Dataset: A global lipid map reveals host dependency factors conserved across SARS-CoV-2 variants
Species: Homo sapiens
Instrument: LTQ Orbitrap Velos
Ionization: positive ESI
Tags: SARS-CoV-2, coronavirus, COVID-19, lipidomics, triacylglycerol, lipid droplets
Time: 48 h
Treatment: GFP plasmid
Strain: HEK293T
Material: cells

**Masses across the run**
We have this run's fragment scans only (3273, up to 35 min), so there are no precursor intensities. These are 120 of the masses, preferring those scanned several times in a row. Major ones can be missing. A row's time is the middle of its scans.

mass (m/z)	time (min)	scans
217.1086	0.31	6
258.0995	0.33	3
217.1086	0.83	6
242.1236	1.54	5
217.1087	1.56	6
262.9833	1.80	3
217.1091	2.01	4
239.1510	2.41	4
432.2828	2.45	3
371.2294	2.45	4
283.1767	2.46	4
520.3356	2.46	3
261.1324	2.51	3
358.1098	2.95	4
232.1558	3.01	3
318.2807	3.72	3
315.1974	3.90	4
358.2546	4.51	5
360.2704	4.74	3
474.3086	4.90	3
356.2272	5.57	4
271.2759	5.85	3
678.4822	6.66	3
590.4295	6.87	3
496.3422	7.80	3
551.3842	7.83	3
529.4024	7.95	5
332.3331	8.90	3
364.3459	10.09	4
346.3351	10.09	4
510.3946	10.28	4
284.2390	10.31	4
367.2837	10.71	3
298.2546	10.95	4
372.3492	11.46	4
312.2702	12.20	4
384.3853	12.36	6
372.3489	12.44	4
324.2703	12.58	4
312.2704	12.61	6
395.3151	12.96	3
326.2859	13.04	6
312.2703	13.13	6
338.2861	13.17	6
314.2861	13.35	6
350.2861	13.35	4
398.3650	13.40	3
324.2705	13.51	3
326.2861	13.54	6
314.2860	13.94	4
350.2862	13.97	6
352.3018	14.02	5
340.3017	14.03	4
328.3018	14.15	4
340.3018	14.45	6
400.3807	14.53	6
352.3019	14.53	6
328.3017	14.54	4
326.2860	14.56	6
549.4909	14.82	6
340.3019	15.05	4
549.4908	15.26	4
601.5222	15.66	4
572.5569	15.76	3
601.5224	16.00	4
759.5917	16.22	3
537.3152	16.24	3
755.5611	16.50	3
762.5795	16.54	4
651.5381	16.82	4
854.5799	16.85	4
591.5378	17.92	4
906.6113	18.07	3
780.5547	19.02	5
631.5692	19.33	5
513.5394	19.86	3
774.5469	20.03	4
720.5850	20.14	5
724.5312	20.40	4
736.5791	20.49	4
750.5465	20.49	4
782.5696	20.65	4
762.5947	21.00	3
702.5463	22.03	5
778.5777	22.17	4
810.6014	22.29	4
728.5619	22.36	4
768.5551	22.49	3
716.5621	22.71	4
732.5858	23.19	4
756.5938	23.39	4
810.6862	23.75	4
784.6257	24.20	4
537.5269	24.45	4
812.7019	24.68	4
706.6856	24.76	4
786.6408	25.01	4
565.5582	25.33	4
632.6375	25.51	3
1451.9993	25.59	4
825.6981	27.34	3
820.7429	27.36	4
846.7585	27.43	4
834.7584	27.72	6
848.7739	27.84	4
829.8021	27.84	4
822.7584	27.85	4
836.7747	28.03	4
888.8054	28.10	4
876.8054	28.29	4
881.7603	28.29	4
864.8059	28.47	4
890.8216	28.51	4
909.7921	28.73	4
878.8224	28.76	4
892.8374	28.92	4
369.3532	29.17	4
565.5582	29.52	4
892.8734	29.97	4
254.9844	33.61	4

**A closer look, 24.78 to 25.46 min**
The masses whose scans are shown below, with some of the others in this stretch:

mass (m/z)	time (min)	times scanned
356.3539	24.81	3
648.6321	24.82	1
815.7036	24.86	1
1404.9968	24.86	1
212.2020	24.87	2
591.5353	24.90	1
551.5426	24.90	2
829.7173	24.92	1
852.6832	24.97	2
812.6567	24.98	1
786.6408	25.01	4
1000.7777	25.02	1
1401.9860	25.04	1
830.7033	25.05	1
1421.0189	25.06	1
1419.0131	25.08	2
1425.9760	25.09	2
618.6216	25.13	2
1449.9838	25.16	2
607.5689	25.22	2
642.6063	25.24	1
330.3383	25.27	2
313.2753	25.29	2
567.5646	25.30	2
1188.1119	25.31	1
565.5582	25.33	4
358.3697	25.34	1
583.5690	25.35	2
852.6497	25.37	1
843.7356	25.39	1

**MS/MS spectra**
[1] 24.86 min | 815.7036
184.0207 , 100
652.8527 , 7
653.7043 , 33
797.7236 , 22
Tentative composition C47H96N2O6P+. Much of the strong signal is not assigned to this ion.

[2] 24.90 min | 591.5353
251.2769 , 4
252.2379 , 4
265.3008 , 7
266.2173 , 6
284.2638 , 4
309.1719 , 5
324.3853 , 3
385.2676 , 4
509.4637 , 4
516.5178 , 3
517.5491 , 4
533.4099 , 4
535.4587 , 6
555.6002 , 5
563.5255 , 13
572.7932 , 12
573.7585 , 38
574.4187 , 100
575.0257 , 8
Tentative composition C36H72NaO4+. This ion alone may not settle the call.

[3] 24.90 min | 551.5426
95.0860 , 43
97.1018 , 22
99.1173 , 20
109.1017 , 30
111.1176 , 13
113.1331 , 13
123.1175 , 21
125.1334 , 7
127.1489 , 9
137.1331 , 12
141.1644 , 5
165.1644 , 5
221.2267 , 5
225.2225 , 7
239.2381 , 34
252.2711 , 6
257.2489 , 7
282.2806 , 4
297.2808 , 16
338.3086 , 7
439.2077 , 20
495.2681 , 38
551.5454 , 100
Tentative composition C36H71O3+. This ion alone may not settle the call.
Peaks: 95.0860 C7H11+; 97.1018 C7H13+; 99.1173 C7H15+; 109.1017 C8H13+; 111.1176 C8H15+; 113.1331 C8H17+; 123.1175 C9H15+; 125.1334 C9H17+; 127.1489 C9H19+; 137.1331 C10H17+; 141.1644 C10H21+; 165.1644 C12H21+; 225.2225 C15H29O+; 239.2381 C16H31O+; 257.2489 C16H33O2+; 297.2808 C19H37O2+; 551.5454 precursor

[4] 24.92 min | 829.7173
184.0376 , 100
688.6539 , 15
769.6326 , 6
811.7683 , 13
Likely the lipid PE-Cer 46:1;O2 (C48H97N2O6P, [M+H]+). A better scan would help confirm this.
Peaks: 184.0376 C4H11NO5P+

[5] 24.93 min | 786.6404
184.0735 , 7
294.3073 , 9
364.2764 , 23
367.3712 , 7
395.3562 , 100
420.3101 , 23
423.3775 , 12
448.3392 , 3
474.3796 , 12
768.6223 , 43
C45H89NO7P+; most likely C45H88NO7P as [M+H]+. No structure assigned. Likely class: Glycerophospholipids.
Peaks: 184.0735 C5H15NO4P+; 395.3562 C28H45N+•

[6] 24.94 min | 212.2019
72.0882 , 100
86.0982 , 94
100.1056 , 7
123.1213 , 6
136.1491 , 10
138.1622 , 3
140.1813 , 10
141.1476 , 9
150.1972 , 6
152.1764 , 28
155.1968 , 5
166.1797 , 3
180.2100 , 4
Tentative composition C13H26NO+. A better scan would help confirm this. Much of the strong signal is not assigned to this ion.

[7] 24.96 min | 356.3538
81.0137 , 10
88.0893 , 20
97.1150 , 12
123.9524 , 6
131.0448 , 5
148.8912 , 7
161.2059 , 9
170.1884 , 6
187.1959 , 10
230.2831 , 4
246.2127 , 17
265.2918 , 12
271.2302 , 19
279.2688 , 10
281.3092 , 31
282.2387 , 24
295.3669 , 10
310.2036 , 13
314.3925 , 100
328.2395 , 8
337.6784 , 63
Ion formula C22H46NO2+; adduct and structure open. Much of the strong signal is not assigned to this ion.

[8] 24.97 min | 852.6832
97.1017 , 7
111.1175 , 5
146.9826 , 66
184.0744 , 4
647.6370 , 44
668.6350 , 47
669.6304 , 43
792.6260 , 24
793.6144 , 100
C48H96NNaO7P+; most likely C48H96NO7P as [M+Na]+. No structure assigned. Likely class: Glycerophospholipids.
Peaks: 97.1017 C7H13+; 111.1175 C8H15+; 146.9826 C2H5NaO4P+; 668.6350 C43H83NNaO2+ loss of C5H13O5P; 793.6144 C45H87NaO7P+ loss of C3H9N

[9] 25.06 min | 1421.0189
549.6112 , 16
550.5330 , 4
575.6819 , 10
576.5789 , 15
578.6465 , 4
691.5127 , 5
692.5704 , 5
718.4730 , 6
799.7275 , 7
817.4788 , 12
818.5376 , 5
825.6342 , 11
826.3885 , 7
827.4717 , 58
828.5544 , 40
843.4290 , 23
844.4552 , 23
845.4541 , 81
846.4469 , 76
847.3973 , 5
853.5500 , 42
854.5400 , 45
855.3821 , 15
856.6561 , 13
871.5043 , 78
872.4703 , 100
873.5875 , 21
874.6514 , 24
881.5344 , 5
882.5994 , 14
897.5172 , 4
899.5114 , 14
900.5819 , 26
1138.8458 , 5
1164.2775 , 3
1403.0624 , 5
Tentative composition C77H146NO17P2+. What was isolated is the M+2 isotope of that ion.

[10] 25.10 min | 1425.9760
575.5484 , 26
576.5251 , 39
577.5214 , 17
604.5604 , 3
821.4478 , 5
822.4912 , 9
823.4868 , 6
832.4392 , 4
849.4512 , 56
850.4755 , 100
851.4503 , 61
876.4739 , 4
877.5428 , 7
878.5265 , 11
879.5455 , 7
Tentative composition C77H142NaO17P2+. What was isolated is the M+2 isotope of that ion.

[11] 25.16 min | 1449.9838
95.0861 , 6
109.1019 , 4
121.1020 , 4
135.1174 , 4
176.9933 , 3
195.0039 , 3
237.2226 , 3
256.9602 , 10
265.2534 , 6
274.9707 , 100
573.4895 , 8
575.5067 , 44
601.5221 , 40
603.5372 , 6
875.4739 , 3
Tentative composition C79H144NaO17P2+.
Peaks: 95.0861 C7H11+; 256.9602 C3H8NaO8P2+; 265.2534 C18H33O+; 274.9707 C3H10NaO9P2+

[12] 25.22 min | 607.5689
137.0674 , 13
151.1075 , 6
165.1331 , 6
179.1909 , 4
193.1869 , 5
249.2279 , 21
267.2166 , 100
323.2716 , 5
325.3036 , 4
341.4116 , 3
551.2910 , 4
Ion formula C39H75O4+; adduct and structure open. A better scan would help confirm this. Much of the strong signal is not assigned to this ion.

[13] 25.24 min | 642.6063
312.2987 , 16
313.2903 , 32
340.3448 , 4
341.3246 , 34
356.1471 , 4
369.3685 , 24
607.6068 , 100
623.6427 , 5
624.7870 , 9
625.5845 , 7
Tentative composition C39H80NO5+. A better scan would help confirm this. Much of the strong signal is not assigned to this ion.

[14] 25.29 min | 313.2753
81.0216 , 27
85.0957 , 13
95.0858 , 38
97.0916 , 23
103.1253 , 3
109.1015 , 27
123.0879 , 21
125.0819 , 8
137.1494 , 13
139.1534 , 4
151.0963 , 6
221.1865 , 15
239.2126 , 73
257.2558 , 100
Ion formula C19H37O3+; adduct and structure open. A better scan would help confirm this. Much of the strong signal is not assigned to this ion.

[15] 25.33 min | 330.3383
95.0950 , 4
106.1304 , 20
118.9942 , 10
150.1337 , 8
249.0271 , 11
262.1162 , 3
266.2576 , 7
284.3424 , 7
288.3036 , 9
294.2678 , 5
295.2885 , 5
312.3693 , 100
Tentative composition C20H44NO2+. Much of the strong signal is not assigned to this ion.

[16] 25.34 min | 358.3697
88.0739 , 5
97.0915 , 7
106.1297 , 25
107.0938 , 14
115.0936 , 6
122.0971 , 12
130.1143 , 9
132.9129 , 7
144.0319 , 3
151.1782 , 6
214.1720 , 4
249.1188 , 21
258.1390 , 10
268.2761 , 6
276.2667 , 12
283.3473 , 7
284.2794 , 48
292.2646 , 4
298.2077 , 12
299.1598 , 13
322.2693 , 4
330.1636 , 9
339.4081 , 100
Tentative composition C22H48NO2+. Much of the strong signal is not assigned to this ion.

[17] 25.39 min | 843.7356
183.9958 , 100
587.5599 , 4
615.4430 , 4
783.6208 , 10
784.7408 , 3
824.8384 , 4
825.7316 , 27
Tentative composition C49H100N2O6P+. A better scan would help confirm this.

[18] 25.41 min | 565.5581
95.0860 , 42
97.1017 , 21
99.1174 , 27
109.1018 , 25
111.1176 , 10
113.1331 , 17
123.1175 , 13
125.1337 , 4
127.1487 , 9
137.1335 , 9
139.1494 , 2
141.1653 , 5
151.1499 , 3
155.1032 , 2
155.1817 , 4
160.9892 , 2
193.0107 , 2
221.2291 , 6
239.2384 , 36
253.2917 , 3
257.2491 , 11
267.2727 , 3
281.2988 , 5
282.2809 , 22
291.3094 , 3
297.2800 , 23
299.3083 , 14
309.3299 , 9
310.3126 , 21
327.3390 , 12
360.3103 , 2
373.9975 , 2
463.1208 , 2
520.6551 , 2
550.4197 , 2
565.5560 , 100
Tentative composition C37H73O3+. This ion alone may not settle the call.
Peaks: 95.0860 C7H11+; 97.1017 C7H13+; 99.1174 C7H15+; 109.1018 C8H13+; 111.1176 C8H15+; 113.1331 C8H17+; 123.1175 C9H15+; 125.1337 C9H17+; 127.1487 C9H19+; 137.1335 C10H17+; 139.1494 C10H19+; 141.1653 C10H21+; 151.1499 C11H19+; 239.2384 C16H31O+; 257.2491 C16H33O2+; 297.2800 C19H37O2+; 565.5560 precursor

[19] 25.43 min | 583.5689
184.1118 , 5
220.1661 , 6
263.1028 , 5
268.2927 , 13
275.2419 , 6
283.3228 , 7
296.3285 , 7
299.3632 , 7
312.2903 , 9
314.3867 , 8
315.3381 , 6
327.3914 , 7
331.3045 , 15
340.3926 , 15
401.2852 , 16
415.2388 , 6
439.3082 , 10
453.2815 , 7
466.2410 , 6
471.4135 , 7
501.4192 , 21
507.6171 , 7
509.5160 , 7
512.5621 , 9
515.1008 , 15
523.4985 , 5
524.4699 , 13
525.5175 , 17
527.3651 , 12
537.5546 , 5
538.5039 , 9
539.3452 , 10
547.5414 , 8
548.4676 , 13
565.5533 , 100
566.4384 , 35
Ion formula C37H75O4+; adduct and structure open. A better scan would help confirm this.

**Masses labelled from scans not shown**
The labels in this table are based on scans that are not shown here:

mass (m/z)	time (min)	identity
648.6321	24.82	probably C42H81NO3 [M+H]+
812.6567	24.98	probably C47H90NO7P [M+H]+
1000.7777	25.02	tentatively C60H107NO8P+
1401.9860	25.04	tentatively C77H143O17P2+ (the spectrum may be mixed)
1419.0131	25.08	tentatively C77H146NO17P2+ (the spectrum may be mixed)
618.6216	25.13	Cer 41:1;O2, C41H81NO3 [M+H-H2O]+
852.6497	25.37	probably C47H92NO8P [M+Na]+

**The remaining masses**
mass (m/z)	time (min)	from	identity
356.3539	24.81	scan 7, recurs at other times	probably C22H46NO2+ (the spectrum may be mixed) (perhaps background, or a peak's tail)
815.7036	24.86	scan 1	tentatively C47H96N2O6P+ (the spectrum may be mixed)
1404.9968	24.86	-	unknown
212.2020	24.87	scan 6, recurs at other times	tentatively C13H26NO+ (the spectrum may be mixed) (perhaps background, or a peak's tail)
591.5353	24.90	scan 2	tentatively C36H72NaO4+
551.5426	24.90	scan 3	tentatively C36H71O3+
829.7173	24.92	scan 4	likely PE-Cer 46:1;O2, C48H97N2O6P [M+H]+
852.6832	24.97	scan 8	probably C48H96NO7P [M+Na]+
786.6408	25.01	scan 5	probably C45H88NO7P [M+H]+
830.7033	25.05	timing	probably [M+H]+ of the molecule that gives 852.6832 (C48H96NO7P)
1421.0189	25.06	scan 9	perhaps an isotope peak of C77H146NO17P2+
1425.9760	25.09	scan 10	perhaps an isotope peak of C77H142NaO17P2+
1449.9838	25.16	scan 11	tentatively C79H144NaO17P2+
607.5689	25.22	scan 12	probably C39H75O4+ (the spectrum may be mixed)
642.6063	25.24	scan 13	tentatively C39H80NO5+ (the spectrum may be mixed)
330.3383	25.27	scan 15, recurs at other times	tentatively C20H44NO2+ (the spectrum may be mixed) (perhaps background, or a peak's tail)
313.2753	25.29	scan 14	probably C19H37O3+ (the spectrum may be mixed)
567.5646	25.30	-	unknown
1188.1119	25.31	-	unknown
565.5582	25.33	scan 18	tentatively C37H73O3+
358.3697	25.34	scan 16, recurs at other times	tentatively C22H48NO2+ (the spectrum may be mixed) (perhaps background, or a peak's tail)
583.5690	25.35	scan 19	probably C37H75O4+
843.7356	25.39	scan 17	tentatively C49H100N2O6P+

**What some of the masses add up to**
- At 24.97 min, 2 masses probably come from one molecule, C48H96NO7P: 852.6832 [M+Na]+ and 830.7033 [M+H]+.